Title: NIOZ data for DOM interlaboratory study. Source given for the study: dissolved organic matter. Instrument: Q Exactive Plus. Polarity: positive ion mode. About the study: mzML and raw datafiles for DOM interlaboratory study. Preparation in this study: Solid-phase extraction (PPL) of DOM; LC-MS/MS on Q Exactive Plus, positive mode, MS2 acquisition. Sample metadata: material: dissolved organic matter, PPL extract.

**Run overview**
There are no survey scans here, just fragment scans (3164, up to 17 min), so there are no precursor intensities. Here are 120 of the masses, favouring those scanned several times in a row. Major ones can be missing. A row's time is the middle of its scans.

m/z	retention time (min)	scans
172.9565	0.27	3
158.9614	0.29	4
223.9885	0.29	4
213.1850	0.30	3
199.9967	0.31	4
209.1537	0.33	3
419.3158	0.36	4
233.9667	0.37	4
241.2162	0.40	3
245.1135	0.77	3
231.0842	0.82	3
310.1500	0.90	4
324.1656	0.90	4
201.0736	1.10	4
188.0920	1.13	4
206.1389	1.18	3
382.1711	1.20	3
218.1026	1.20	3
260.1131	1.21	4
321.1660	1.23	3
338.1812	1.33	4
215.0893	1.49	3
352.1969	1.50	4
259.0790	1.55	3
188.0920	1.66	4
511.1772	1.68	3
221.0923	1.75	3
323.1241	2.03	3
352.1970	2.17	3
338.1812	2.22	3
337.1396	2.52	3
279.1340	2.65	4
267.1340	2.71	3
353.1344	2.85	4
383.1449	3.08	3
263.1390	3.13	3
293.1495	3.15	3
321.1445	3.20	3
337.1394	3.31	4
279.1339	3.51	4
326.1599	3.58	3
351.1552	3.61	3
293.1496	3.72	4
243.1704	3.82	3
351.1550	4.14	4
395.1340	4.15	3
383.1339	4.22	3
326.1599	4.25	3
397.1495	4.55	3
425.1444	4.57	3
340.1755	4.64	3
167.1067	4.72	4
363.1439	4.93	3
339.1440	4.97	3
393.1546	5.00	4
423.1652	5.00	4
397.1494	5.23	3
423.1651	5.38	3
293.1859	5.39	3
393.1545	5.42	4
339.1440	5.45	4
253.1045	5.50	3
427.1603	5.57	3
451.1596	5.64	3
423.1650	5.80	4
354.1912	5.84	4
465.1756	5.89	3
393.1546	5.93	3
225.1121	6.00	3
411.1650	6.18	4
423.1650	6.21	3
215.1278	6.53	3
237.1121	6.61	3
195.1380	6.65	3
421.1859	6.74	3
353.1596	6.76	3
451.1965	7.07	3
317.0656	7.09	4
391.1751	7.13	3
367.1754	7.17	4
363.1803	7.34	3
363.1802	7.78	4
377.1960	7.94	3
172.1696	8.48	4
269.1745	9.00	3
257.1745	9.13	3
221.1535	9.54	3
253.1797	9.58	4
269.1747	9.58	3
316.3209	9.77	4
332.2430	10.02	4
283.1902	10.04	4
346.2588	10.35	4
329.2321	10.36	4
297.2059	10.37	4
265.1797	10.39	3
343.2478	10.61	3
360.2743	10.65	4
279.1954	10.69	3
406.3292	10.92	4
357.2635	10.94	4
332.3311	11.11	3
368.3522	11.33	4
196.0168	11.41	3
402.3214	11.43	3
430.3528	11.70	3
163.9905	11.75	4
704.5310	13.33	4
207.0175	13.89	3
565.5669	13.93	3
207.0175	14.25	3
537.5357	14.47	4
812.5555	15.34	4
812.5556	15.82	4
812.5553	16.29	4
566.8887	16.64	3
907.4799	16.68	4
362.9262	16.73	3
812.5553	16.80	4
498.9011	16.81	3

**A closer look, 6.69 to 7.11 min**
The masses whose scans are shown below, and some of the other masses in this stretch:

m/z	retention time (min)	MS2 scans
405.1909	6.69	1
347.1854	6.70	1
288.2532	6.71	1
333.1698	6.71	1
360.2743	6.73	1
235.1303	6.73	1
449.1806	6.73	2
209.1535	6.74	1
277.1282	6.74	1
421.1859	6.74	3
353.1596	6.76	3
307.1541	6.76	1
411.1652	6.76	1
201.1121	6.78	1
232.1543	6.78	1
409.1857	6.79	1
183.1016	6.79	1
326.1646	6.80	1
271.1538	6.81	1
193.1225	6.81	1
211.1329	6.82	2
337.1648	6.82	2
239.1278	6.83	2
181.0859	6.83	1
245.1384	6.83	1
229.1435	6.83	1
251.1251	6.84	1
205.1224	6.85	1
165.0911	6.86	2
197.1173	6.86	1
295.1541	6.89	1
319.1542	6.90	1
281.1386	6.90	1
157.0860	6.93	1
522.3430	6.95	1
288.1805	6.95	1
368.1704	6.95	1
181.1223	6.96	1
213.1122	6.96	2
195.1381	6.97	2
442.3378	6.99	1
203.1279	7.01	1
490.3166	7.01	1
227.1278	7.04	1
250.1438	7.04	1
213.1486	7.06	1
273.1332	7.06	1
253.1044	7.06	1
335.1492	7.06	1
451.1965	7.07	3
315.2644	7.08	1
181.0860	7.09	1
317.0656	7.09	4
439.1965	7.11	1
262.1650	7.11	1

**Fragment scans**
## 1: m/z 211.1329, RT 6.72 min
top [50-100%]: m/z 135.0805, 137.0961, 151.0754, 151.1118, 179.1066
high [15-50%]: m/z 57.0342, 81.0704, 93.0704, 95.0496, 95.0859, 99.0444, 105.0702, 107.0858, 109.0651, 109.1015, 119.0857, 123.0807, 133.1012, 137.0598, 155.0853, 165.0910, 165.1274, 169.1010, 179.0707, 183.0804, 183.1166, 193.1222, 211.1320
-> Ion formula C12H19O3+; adduct and structure open.

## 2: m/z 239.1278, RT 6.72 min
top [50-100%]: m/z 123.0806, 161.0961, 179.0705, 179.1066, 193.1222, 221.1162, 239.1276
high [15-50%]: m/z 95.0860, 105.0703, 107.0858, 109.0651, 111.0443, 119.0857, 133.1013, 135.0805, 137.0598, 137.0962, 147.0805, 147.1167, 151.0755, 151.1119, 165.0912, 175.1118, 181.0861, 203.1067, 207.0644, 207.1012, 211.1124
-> Ion formula C13H19O4+; adduct and structure open.

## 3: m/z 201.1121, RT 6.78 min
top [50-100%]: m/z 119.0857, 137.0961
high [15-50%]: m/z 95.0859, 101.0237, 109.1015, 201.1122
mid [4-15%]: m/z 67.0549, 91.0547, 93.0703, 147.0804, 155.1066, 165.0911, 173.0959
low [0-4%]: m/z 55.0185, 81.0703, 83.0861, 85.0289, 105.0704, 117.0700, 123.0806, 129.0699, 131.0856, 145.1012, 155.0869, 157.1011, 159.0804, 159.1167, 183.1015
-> Ion formula C10H17O4+; adduct and structure open.

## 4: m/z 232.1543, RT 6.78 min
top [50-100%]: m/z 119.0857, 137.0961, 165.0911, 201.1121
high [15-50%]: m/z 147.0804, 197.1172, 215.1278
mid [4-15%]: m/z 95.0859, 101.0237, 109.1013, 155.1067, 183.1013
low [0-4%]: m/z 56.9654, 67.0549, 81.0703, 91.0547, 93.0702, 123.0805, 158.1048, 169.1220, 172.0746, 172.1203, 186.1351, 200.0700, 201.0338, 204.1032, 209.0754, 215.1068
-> Likely formula C11H18O4 ([M+NH4]+, ion C11H22NO4+).

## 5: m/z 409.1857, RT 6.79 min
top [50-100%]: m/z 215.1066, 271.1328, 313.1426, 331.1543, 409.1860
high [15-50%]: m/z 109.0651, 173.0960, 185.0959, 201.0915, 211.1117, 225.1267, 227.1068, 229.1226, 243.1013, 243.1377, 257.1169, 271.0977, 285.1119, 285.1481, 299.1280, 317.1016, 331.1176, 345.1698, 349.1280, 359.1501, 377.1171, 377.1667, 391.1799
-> Peaks explained: 359.1501 C20H23O6+, 331.1543 C19H23O5+, 271.1328 C17H19O3+, 243.1013 C15H15O3+, 215.1066 C14H15O2+, 201.0915 C13H13O2+. Likely formula C21H28O8 ([M+H]+, ion C21H29O8+).

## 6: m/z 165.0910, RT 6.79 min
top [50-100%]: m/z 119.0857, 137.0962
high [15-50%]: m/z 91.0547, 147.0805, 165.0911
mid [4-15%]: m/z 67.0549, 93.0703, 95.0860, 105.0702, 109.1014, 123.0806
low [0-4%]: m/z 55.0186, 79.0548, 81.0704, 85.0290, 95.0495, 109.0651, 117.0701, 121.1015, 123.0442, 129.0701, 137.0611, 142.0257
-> Ion formula C10H13O2+; adduct and structure open.

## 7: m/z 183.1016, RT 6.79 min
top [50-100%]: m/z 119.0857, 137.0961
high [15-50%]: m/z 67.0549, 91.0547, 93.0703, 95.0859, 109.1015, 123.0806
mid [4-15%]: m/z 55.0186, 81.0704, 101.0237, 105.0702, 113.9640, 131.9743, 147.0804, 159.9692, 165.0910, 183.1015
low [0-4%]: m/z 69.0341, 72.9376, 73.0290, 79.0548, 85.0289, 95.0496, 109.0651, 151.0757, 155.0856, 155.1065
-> Fragments: 137.0961 C9H13O+, 119.0857 C9H11+, 95.0859 C7H11+, 91.0547 C7H7+. Likely formula C10H14O3 ([M+H]+, ion C10H15O3+).

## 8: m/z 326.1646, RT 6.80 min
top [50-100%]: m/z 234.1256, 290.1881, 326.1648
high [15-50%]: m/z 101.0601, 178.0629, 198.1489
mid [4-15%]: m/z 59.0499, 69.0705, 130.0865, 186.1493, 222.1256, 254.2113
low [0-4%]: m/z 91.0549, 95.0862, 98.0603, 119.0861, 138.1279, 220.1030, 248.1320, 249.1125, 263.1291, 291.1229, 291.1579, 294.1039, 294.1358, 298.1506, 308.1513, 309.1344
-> Losses from the precursor: HCl to 290.1881. By mass alone: 130.0865 C6H12NO2+, 101.0601 C5H9O2+, 69.0705 C5H9+.

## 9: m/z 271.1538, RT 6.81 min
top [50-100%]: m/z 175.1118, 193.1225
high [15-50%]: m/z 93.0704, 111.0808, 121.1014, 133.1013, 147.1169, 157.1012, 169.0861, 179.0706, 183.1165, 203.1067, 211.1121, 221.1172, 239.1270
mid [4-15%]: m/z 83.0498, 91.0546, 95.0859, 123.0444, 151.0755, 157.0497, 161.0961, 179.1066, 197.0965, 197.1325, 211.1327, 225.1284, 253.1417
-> Likely formula C14H22O5 ([M+H]+, ion C14H23O5+).

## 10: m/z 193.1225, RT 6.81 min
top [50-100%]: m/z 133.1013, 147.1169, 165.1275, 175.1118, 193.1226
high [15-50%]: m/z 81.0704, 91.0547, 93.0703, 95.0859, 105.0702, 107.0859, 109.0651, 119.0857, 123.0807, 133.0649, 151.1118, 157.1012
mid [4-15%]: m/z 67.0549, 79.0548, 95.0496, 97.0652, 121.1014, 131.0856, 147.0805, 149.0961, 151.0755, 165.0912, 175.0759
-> Ion formula C12H17O2+; adduct and structure open.

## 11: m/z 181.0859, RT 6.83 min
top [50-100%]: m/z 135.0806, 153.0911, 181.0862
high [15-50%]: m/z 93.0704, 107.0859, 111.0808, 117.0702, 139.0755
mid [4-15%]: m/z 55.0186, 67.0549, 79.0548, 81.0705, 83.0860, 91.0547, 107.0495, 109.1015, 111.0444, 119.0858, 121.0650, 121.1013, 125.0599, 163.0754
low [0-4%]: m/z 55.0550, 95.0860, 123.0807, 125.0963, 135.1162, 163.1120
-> Ion formula C10H13O3+; adduct and structure open.

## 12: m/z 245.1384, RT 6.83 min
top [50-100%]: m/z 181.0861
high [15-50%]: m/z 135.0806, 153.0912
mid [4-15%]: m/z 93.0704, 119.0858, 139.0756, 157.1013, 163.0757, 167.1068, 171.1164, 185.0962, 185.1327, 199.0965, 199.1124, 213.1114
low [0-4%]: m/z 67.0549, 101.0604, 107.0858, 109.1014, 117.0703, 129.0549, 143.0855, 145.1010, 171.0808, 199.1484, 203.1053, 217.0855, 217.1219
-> Likely formula C12H20O5 ([M+H]+, ion C12H21O5+).

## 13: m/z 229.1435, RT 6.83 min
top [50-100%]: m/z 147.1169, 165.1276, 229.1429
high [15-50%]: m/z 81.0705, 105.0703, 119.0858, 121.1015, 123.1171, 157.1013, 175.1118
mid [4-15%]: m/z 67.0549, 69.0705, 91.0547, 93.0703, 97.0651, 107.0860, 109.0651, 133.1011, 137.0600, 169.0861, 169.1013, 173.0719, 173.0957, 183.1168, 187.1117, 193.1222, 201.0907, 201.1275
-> Fragments: 165.1276 C11H17O+, 147.1169 C11H15+, 123.1171 C9H15+, 81.0705 C6H9+. [M+H]+ of C12H20O4. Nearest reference: FA 12:2;O2; the fit is partial. The places of the oxygens and of any double bond are not determined. (fatty acid)

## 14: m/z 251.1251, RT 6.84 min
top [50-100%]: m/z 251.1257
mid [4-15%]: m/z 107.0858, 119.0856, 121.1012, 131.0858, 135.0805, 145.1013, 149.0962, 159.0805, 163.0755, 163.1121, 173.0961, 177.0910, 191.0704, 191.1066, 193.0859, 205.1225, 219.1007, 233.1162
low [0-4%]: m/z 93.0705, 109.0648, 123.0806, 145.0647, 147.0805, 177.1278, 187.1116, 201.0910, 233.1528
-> Ion formula C12H20NaO4+; adduct and structure open. This ion alone may not settle the call.

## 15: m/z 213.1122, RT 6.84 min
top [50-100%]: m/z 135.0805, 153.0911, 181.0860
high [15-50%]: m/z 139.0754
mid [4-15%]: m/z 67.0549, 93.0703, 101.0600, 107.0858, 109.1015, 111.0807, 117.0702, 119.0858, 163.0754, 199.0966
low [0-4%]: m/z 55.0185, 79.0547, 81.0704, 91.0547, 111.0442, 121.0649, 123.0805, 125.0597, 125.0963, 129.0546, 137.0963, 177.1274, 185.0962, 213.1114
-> Ion formula C11H17O4+; adduct and structure open.

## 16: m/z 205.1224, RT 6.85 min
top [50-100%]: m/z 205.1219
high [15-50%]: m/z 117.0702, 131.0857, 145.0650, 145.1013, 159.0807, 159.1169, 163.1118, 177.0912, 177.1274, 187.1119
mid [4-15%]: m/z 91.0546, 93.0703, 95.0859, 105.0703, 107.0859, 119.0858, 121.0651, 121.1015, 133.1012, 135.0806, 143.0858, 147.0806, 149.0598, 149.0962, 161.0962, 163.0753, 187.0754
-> Peaks explained: 187.1119 C13H15O+, 177.1274 C12H17O+, 163.1118 C11H15O+, 159.1169 C12H15+, 145.1013 C11H13+, 145.0650 C10H9O+. Ion formula C13H17O2+; adduct and structure open.

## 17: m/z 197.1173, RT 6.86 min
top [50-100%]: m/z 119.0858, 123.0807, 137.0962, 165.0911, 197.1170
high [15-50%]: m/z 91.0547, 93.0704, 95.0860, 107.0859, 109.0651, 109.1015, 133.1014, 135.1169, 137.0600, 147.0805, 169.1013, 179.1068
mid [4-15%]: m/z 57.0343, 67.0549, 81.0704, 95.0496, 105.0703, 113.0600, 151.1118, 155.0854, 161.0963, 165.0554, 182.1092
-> Assigned ions: 165.0911 C10H13O2+, 137.0962 C9H13O+, 123.0807 C8H11O+, 119.0858 C9H11+. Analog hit: Methyl jasmonate | CCC=CCC1C(=O)CCC1CC(=O)OC | [M+H]+ | delta -28.0313 | -C2H4. So [M+H]+ of C11H16O3. The link is tentative.

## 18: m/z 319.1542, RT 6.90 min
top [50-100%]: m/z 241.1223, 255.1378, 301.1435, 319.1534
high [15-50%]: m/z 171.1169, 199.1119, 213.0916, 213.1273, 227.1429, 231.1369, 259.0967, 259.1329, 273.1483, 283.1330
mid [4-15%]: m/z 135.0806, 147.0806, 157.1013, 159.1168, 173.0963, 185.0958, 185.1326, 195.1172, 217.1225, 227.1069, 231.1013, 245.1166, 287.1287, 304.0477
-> Peaks explained: 301.1435 C18H21O4+, 255.1378 C17H19O2+. Ion formula C18H23O5+; adduct and structure open.

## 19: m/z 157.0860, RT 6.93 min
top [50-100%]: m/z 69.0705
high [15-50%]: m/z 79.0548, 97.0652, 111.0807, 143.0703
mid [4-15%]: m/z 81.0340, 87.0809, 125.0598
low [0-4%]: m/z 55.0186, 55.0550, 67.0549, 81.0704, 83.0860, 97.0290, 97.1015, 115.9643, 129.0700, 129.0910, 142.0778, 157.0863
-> Ion formula C8H13O3+; adduct and structure open.

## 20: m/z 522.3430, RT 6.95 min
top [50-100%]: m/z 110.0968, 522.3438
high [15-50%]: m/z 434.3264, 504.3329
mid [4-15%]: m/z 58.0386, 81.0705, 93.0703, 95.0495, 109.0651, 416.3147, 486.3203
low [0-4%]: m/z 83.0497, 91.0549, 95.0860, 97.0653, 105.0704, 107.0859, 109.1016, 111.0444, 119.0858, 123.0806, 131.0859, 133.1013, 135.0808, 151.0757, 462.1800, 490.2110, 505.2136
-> Fragments: 504.3329 C29H46NO6+, 110.0968 C7H12N+, 109.0651 C7H9O+, 95.0495 C6H7O+, 93.0703 C7H9+, 81.0705 C6H9+. Ion formula C29H48NO7+; adduct and structure open.

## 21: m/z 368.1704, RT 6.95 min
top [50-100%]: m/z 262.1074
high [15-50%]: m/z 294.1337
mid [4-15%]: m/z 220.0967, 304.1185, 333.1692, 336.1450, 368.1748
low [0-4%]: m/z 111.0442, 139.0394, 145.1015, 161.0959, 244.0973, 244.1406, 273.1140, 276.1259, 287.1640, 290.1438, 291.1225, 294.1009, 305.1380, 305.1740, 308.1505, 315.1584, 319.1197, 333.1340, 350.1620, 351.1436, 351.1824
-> Ion formula C18H26NO7+; adduct and structure open.

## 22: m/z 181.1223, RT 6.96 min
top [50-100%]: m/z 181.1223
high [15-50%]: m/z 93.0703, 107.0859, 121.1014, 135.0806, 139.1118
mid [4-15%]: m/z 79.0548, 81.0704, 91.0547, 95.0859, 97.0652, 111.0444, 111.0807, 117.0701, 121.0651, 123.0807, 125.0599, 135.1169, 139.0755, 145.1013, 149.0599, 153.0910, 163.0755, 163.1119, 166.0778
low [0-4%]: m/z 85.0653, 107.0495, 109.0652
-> Assigned product ions: 139.1118 C9H15O+, 121.1014 C9H13+. Ion formula C11H17O2+; adduct and structure open.

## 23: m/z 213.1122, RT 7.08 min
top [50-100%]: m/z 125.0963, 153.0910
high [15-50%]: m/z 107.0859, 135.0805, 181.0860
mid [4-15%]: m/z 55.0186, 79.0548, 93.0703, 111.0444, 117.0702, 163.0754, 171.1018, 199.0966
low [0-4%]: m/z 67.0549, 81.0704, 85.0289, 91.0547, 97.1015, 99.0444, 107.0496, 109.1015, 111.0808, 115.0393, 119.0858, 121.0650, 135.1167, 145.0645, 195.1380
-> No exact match. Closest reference: Genipin, COC(=O)C1=COC(O)C2C(CO)=CCC12 ([M+H-H2O]+ 209.0808), shifted by +4.0313 (+H4). That gives C11H17O4+. The link is tentative.

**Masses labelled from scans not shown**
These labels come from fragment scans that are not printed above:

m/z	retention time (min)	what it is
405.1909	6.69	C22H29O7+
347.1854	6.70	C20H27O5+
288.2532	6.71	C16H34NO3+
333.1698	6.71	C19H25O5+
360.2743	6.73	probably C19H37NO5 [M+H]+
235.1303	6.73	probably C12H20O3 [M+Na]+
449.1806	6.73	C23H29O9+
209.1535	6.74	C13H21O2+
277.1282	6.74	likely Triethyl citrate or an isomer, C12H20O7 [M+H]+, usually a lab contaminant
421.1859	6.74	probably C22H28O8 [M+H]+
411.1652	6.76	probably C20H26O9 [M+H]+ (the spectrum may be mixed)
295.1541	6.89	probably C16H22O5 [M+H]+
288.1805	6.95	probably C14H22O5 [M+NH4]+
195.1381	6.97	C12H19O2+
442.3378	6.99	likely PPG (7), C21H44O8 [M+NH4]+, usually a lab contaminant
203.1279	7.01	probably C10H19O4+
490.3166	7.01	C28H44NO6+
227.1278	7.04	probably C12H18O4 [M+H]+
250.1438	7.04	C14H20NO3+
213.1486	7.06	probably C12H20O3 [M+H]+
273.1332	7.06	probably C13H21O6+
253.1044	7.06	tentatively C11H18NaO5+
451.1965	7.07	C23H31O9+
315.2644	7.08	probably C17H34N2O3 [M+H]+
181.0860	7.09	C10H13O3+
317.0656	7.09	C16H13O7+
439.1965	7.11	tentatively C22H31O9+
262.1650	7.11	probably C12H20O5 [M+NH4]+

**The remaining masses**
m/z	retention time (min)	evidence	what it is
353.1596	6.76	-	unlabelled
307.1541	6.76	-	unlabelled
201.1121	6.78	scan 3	C10H17O4+
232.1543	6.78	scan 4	probably C11H18O4 [M+NH4]+
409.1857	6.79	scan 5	probably C21H28O8 [M+H]+
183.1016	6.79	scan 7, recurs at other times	probably C10H14O3 [M+H]+ (perhaps background, or a peak's tail)
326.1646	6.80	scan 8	unlabelled
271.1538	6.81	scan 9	probably C14H22O5 [M+H]+
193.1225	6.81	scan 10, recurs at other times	C12H17O2+ (perhaps background, or a peak's tail)
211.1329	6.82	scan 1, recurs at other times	C12H19O3+ (perhaps background, or a peak's tail)
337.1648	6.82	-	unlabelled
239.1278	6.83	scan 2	C13H19O4+
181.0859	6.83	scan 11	C10H13O3+
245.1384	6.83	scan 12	probably C12H20O5 [M+H]+
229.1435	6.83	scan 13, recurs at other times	tentatively FA 12:2;O2 or an isomer, C12H20O4 [M+H]+ (perhaps background, or a peak's tail)
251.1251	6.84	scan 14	probably C12H20NaO4+
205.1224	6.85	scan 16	C13H17O2+
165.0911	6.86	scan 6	C10H13O2+
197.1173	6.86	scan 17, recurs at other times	probably C11H16O3 [M+H]+ (perhaps background, or a peak's tail)
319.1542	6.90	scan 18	C18H23O5+
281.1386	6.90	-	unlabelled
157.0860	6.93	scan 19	C8H13O3+
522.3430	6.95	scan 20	C29H48NO7+
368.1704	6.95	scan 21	C18H26NO7+
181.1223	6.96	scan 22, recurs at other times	C11H17O2+ (perhaps background, or a peak's tail)
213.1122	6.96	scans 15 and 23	C11H17O4+
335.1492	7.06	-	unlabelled